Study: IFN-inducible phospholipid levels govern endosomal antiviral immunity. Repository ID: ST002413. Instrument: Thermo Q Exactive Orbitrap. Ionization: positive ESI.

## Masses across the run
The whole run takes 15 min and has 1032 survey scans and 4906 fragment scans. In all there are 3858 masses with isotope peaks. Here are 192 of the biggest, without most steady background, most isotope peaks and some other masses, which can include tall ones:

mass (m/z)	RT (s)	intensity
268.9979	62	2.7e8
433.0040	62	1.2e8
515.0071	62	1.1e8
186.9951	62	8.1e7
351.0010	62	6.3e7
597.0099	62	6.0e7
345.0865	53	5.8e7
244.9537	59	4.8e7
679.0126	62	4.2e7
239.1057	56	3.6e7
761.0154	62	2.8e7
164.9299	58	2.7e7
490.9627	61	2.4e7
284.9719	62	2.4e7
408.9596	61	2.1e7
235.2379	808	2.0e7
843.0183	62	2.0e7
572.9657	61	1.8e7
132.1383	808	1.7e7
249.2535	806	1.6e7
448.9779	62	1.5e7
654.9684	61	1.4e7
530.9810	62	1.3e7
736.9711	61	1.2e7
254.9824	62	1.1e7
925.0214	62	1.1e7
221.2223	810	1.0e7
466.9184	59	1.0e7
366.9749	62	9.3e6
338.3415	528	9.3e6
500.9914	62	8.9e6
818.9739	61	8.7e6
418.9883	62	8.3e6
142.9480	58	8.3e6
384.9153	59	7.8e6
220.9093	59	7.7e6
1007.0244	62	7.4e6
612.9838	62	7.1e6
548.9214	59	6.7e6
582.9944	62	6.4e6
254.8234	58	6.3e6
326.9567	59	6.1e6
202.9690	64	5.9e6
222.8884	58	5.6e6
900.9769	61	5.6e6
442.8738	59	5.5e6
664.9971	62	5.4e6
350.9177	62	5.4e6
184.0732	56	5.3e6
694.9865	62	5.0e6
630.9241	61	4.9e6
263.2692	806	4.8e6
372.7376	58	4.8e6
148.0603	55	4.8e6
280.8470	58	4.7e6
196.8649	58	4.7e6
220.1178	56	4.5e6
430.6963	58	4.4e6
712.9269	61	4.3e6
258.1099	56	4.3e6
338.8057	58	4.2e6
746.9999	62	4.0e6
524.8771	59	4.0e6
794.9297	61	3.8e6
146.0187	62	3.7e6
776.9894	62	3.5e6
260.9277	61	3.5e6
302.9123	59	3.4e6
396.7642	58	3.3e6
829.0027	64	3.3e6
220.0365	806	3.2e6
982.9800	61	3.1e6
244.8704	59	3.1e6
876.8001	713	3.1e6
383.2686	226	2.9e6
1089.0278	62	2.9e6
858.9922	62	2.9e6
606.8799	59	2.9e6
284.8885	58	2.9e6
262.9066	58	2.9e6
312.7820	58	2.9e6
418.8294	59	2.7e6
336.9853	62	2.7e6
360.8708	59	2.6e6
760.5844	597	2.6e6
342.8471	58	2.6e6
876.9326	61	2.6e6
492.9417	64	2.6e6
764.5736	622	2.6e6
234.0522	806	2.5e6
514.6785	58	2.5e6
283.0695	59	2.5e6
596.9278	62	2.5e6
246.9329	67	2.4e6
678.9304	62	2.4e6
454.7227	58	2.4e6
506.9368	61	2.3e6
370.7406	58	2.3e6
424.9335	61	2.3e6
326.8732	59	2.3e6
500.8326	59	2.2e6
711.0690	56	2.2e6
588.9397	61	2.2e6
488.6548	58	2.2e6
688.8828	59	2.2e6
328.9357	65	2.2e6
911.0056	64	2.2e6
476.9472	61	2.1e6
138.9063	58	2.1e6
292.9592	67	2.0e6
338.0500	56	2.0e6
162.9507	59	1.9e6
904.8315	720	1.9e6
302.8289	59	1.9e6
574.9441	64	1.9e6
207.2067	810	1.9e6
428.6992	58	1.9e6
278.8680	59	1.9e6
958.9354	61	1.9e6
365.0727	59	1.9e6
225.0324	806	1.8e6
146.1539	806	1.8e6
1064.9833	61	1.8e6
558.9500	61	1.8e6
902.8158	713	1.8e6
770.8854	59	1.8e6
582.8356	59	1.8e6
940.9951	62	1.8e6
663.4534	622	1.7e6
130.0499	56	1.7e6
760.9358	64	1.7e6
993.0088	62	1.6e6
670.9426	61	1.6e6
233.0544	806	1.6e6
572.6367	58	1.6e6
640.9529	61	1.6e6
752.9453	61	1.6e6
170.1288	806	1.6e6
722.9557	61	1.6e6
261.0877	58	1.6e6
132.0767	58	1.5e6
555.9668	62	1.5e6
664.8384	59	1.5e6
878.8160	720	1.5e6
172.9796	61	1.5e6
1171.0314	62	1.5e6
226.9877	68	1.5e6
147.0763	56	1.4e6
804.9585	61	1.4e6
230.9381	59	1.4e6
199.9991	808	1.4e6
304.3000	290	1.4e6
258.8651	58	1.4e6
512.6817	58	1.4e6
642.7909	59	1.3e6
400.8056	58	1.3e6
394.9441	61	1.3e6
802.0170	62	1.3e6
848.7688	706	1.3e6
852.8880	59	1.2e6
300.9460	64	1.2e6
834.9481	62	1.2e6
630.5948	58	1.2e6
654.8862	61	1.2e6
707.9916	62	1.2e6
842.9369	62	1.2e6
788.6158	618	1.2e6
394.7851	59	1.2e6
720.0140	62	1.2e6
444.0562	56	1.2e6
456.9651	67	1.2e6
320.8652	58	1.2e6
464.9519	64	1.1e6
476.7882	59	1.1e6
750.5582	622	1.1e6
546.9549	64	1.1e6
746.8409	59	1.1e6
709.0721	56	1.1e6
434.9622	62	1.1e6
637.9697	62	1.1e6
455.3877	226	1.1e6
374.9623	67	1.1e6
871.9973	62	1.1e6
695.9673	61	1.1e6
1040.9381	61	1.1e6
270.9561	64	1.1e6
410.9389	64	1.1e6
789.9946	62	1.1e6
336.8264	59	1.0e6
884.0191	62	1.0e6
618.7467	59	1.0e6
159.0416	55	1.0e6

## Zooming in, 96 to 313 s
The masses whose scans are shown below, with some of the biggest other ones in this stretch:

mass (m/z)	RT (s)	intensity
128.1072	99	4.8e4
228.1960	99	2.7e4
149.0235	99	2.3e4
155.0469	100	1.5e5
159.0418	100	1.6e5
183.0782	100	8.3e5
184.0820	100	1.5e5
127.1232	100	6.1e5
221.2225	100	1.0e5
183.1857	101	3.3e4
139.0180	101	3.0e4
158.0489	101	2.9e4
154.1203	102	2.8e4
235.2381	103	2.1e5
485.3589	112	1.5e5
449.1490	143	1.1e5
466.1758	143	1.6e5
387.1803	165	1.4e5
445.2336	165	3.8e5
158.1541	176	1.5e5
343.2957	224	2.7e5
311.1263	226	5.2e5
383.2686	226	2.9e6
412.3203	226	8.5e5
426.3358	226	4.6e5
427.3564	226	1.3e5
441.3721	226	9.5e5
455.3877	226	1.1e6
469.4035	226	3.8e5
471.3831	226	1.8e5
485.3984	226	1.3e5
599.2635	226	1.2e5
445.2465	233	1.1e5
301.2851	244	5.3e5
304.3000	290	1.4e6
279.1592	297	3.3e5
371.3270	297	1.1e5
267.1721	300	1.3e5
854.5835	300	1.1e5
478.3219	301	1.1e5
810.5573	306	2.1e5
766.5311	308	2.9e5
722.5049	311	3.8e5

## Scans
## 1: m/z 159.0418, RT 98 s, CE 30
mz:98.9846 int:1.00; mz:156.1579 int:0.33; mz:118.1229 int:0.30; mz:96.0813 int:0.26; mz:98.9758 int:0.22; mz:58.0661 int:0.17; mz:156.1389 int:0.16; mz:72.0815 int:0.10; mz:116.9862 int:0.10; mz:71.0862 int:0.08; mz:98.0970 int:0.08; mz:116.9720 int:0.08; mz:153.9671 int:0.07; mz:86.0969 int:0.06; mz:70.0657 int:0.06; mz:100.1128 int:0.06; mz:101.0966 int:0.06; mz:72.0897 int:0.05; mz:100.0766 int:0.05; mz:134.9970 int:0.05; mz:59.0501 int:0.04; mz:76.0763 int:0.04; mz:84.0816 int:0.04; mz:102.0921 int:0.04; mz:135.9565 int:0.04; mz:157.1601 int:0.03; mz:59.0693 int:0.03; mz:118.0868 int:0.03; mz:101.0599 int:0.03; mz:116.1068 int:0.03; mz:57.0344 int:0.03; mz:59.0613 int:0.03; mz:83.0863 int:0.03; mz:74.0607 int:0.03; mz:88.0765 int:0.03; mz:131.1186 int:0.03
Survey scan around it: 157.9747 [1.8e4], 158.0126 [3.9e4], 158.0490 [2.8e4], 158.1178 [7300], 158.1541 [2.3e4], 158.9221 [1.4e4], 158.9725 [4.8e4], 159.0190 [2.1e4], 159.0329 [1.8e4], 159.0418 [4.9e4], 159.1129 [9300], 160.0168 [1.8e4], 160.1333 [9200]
Formula: undetermined. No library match. The spectrum may be mixed.

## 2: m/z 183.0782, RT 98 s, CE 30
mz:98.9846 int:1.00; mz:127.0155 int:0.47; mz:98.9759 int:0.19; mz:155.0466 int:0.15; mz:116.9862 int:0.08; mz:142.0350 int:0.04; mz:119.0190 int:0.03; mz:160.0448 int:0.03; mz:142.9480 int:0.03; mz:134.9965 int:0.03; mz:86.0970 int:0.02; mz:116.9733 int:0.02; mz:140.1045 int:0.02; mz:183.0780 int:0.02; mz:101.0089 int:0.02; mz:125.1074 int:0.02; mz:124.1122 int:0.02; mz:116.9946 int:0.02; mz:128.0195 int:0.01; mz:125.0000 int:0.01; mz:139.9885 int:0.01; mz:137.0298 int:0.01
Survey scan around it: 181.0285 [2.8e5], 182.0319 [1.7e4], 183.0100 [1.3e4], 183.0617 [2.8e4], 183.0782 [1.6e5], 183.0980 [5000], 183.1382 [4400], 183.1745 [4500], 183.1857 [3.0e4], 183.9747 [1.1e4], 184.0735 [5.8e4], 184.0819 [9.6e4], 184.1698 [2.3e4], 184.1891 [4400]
Neutral losses: C2H4 to 155.0466, C4H8 to 127.0155. Formula: undetermined. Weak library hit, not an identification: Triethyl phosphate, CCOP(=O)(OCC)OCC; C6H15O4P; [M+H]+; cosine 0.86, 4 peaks.

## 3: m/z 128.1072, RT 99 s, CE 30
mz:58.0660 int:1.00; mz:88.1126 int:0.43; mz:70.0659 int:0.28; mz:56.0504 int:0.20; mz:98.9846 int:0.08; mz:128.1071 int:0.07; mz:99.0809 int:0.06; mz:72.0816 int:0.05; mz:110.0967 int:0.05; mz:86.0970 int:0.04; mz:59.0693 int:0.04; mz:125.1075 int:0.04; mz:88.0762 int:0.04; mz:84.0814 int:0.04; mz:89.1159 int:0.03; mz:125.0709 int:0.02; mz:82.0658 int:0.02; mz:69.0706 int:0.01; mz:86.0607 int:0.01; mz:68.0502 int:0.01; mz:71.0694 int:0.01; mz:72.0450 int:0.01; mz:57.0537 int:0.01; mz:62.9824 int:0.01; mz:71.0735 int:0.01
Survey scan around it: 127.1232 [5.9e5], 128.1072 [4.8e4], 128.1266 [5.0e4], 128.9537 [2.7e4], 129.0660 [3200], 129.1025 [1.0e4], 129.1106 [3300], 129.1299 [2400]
C7H14NO+; most likely C7H13NO as [M+H]+. No structure assigned. The spectrum may be mixed.
Annotated peaks: m/z 128.1071 C7H14NO+ (precursor); m/z 110.0967 C7H12N+ loss of H2O; m/z 99.0809 C6H11O+ loss of CH3N; m/z 86.0970 C5H12N+ loss of C2H2O; m/z 72.0816 C4H10N+ loss of C3H4O; m/z 70.0659 C4H8N+ loss of C3H6O; m/z 58.0660 C3H8N+ loss of C4H6O; m/z 56.0504 C3H6N+ loss of C4H8O

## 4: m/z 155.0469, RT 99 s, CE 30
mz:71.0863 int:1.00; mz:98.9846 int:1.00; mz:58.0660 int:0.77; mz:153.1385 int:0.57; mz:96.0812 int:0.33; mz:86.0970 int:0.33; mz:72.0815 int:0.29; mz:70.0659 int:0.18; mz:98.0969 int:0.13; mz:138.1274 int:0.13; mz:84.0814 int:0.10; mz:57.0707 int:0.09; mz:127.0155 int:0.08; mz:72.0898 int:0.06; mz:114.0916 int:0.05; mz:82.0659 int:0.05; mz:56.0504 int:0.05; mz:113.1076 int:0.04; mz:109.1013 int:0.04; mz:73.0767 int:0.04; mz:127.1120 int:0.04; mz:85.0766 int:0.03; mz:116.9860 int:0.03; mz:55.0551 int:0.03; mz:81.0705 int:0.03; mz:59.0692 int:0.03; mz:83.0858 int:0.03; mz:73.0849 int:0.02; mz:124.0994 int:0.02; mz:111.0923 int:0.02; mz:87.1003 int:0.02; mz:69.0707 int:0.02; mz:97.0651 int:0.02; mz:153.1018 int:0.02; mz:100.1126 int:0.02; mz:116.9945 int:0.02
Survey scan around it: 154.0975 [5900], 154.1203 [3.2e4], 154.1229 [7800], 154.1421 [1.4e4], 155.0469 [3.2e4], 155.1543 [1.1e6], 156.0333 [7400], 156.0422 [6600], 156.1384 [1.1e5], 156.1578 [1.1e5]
Neutral losses: C4H8 to 98.9846. Formula: undetermined. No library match. The spectrum may be mixed.

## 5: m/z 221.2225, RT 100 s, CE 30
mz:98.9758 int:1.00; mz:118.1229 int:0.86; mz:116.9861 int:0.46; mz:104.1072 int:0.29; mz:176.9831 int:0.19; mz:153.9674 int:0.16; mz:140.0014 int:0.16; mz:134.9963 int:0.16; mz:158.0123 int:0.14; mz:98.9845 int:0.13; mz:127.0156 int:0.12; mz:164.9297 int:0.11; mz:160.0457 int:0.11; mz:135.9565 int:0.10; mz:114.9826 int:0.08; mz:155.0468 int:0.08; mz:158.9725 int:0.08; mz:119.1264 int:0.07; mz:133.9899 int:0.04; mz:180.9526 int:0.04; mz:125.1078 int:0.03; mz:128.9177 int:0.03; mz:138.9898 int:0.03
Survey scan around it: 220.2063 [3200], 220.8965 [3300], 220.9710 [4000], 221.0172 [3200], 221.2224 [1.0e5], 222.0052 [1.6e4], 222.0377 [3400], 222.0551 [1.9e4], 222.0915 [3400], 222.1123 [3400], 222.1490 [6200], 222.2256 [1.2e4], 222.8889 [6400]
Fragments with one fitting formula: 118.1229 C6H16NO+, 104.1072 C5H14NO+. Formula: undetermined. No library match.

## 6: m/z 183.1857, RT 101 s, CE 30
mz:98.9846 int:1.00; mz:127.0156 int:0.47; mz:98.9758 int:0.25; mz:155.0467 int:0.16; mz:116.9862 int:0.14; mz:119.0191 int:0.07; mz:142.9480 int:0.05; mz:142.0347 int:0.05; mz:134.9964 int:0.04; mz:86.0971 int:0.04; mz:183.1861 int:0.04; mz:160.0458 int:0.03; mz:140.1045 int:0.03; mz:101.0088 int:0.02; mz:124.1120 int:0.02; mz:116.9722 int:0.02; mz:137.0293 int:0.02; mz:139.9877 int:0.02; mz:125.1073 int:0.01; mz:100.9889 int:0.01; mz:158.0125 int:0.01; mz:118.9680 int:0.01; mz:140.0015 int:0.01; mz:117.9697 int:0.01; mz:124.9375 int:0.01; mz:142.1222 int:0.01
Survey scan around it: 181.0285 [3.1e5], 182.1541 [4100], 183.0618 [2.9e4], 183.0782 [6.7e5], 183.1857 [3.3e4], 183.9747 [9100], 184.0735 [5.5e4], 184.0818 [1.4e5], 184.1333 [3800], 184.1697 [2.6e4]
Best ion formula, uncertain: C11H23N2+. The call may need more than this one scan. Some main peaks are unassigned, so the spectrum may be mixed. The spectrum may be mixed.

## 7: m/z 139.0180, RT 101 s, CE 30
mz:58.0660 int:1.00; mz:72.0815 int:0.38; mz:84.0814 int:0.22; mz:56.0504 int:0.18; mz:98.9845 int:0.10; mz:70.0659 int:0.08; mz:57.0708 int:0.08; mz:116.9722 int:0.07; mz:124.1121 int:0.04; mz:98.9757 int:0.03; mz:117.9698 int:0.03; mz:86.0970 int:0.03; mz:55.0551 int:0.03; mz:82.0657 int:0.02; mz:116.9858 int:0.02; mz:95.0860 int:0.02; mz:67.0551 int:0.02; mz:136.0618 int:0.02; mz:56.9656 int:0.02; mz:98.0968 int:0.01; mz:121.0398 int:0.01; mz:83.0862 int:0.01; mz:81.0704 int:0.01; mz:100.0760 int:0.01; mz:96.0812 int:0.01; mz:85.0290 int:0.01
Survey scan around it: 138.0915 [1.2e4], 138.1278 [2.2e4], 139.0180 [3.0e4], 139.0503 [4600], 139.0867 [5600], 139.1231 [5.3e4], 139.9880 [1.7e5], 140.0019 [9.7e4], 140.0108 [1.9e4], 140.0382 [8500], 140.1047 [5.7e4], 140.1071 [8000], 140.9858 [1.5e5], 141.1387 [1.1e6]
Formula: undetermined. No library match. The spectrum may be mixed.

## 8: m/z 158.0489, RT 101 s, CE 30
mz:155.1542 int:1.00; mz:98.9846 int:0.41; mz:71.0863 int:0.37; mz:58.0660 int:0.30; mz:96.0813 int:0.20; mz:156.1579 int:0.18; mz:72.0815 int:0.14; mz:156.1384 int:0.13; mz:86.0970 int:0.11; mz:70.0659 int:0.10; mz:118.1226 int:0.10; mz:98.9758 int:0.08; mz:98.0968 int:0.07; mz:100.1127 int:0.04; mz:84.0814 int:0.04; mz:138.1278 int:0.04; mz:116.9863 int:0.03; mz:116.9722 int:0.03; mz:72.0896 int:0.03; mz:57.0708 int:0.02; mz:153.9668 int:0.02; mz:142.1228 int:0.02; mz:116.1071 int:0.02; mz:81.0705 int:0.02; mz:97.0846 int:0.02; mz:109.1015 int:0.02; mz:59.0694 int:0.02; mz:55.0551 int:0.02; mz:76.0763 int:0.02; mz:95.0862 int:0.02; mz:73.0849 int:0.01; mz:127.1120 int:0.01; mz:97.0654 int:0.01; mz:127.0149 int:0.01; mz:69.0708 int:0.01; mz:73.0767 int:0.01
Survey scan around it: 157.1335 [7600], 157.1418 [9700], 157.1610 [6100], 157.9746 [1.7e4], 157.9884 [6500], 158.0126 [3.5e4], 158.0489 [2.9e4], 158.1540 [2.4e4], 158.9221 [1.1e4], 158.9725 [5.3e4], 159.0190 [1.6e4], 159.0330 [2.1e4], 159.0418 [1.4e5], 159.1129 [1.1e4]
Formula: undetermined. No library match. The spectrum may be mixed.

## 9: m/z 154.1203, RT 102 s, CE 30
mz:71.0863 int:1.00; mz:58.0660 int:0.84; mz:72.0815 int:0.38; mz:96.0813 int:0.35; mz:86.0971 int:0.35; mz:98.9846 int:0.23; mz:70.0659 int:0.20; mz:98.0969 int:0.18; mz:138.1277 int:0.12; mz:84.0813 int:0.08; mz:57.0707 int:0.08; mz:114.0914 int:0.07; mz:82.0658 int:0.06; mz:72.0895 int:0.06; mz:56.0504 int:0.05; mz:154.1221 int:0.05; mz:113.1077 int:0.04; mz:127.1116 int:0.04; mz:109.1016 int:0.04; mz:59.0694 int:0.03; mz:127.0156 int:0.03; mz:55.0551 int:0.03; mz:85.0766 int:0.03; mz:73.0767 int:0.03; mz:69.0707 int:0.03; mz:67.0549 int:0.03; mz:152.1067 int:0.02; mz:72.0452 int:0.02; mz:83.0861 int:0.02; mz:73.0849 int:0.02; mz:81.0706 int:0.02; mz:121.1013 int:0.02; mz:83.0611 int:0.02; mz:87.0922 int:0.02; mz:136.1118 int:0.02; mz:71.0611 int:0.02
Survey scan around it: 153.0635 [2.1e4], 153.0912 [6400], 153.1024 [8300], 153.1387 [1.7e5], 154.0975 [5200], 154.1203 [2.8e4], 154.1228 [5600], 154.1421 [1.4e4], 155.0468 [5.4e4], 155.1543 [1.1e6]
C7H17NNaO+; most likely C7H17NO as [M+Na]+. No structure assigned. Class: Organonitrogen compounds. Another ion of the same compound would help confirm this. The spectrum may be mixed.
Annotated peaks: m/z 154.1221 C7H17NNaO+ (precursor); m/z 98.0969 C6H12N+; m/z 86.0971 C5H12N+ loss of C2H5NaO; m/z 84.0813 C5H10N+; m/z 72.0815 C4H10N+ loss of C3H7NaO; m/z 71.0863 C5H11+ loss of C2H6NNaO; m/z 70.0659 C4H8N+; m/z 58.0660 C3H8N+ loss of C4H9NaO; m/z 57.0707 C4H9+ loss of C3H8NNaO; m/z 56.0504 C3H6N+

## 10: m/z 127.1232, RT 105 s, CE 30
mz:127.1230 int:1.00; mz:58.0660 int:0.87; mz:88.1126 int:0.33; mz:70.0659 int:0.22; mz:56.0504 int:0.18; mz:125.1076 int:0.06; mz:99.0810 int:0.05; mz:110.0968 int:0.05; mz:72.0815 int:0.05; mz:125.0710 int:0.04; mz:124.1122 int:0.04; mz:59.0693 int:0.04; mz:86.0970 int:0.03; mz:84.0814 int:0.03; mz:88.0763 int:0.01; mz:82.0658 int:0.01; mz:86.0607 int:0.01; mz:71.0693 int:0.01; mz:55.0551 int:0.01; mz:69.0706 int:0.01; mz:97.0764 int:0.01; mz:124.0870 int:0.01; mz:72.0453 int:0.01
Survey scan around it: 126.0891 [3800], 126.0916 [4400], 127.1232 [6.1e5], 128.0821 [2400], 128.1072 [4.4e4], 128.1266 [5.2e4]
C7H15N2+; most likely C7H14N2 as [M+H]+. No structure assigned.
Annotated peaks: m/z 127.1230 C7H15N2+ (precursor); m/z 110.0968 C7H12N+ loss of NH3; m/z 88.1126 C5H14N+ loss of C2HN; m/z 72.0815 C4H10N+ loss of C3H5N; m/z 70.0659 C4H8N+ loss of C3H7N; m/z 58.0660 C3H8N+ loss of C4H7N; m/z 56.0504 C3H6N+ loss of C4H9N

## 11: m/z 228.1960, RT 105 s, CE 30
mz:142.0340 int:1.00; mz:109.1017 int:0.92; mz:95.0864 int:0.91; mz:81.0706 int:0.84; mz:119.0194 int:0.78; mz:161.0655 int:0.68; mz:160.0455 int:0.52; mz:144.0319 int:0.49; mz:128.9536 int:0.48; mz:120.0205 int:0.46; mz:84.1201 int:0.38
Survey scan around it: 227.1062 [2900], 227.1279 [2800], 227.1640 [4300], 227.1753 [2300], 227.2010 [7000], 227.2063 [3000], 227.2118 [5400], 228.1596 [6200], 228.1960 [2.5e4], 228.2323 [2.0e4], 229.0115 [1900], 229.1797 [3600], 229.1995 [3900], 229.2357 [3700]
Best ion formula, uncertain: C13H26NO2+. The spectrum may be mixed.

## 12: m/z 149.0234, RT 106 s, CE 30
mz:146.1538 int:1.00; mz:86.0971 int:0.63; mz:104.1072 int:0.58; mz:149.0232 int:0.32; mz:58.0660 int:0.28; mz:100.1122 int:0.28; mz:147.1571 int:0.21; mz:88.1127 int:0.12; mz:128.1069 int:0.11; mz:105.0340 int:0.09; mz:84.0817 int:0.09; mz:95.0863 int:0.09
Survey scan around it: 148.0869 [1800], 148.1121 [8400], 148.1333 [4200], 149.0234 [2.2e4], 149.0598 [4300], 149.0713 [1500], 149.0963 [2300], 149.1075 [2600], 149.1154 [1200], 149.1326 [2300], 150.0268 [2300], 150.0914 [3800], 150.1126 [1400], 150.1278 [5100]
Formula: undetermined. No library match.

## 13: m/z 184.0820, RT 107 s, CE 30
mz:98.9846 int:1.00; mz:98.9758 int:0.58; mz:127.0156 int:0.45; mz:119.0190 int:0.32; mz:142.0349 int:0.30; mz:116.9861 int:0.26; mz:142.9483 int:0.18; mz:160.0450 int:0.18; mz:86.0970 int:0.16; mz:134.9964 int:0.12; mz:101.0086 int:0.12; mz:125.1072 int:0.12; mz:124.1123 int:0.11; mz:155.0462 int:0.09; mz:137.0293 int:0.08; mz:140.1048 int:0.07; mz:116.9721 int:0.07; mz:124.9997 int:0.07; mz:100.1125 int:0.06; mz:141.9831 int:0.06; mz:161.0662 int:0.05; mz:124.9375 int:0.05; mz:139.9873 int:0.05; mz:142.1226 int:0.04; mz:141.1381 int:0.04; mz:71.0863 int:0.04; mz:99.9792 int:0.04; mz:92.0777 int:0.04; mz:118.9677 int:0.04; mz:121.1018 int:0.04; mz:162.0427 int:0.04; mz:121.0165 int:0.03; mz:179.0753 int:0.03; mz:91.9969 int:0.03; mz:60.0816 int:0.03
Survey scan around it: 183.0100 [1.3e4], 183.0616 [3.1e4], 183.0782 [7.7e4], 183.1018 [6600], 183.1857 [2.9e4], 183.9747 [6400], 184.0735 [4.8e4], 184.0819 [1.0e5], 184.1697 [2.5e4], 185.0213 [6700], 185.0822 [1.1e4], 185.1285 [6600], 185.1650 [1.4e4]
Formula: undetermined. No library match. The spectrum may be mixed.

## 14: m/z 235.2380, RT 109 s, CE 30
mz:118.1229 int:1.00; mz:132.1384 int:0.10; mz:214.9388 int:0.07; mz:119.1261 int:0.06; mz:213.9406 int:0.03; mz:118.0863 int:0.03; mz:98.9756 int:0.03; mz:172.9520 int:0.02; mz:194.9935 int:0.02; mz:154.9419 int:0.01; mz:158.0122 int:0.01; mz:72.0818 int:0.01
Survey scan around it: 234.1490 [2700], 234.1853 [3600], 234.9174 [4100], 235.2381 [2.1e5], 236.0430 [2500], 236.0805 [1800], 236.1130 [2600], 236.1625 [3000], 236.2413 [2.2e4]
Possibly a dimer of the ion at 118.1229. Fragments with one fitting formula: 132.1384 C7H18NO+, 118.1229 C6H16NO+. Formula: undetermined. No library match.

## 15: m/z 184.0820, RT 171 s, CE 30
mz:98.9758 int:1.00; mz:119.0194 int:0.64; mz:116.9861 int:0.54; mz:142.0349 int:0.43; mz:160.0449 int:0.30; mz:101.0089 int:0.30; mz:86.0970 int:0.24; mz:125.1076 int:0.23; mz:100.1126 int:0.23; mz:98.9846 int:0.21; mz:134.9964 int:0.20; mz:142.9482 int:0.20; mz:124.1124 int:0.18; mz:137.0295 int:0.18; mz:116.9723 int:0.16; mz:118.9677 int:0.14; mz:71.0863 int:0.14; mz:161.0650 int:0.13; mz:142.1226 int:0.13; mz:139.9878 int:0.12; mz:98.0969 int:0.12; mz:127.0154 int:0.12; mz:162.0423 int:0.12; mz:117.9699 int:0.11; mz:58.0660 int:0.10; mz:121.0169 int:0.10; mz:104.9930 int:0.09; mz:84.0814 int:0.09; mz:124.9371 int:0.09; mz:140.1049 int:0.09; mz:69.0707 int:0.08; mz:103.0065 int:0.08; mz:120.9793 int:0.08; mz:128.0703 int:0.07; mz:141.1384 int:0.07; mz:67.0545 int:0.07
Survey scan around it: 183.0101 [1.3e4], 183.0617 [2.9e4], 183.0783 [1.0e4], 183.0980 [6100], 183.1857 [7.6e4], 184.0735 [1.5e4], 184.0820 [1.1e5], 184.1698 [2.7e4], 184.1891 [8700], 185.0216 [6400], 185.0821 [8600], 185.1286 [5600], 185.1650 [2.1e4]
Neutral losses: C3H6 to 142.0349. Formula: undetermined. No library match.

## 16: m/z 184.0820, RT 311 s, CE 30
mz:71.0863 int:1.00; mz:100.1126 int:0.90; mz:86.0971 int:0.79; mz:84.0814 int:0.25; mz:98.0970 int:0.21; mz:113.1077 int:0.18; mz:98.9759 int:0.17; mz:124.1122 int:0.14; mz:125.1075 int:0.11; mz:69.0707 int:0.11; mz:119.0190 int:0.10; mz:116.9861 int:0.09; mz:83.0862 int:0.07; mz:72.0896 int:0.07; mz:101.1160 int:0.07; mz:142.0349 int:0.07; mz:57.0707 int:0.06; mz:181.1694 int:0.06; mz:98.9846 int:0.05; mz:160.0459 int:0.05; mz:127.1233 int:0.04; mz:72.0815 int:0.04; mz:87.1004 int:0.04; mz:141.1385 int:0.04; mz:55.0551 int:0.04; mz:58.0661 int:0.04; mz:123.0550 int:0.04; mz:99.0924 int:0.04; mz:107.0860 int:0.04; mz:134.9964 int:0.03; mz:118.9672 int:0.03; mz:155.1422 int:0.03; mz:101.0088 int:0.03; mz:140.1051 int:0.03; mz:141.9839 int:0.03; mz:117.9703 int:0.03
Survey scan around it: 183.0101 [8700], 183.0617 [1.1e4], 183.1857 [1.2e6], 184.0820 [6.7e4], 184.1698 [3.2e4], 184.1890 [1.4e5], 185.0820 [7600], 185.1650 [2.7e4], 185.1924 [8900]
Fragments with one fitting formula: 113.1077 C6H13N2+. Formula: undetermined. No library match. The spectrum may be mixed.

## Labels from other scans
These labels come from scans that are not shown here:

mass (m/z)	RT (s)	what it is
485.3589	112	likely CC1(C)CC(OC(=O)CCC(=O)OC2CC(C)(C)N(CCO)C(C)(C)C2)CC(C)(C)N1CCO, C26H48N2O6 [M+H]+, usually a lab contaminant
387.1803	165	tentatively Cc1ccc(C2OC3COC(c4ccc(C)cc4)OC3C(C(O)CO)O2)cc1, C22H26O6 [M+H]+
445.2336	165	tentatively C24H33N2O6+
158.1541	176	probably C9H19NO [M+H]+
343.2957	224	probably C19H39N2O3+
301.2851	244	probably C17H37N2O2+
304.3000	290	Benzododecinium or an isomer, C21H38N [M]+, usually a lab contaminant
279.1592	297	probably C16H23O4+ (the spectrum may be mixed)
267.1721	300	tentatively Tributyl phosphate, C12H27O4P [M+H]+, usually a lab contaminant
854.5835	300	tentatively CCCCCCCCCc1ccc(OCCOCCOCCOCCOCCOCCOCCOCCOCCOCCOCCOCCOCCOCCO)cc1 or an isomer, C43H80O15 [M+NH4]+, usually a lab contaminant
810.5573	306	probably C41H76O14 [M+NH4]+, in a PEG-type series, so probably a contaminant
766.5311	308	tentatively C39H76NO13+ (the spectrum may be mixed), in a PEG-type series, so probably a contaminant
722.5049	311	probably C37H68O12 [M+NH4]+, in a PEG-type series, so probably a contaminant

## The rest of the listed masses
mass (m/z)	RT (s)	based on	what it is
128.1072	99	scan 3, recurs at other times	probably C7H13NO [M+H]+ (the spectrum may be mixed) (perhaps background, or a peak's tail)
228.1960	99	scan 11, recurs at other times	tentatively C13H26NO2+ (the spectrum may be mixed) (perhaps background, or a peak's tail)
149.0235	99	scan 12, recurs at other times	no label (perhaps background, or a peak's tail)
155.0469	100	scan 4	no label
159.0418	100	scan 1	no label
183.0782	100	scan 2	no label
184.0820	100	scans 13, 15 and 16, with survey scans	probably an isotope peak of 183.0782
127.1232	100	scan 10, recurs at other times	probably C7H14N2 [M+H]+ (perhaps background, or a peak's tail)
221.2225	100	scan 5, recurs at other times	no label (perhaps background, or a peak's tail)
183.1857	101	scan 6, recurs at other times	tentatively C11H23N2+ (the spectrum may be mixed) (perhaps background, or a peak's tail)
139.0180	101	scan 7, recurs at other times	no label (perhaps background, or a peak's tail)
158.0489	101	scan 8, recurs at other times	no label (perhaps background, or a peak's tail)
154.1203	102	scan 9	probably C7H17NO [M+Na]+ (the spectrum may be mixed)
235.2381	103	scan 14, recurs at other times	no label (perhaps background, or a peak's tail)
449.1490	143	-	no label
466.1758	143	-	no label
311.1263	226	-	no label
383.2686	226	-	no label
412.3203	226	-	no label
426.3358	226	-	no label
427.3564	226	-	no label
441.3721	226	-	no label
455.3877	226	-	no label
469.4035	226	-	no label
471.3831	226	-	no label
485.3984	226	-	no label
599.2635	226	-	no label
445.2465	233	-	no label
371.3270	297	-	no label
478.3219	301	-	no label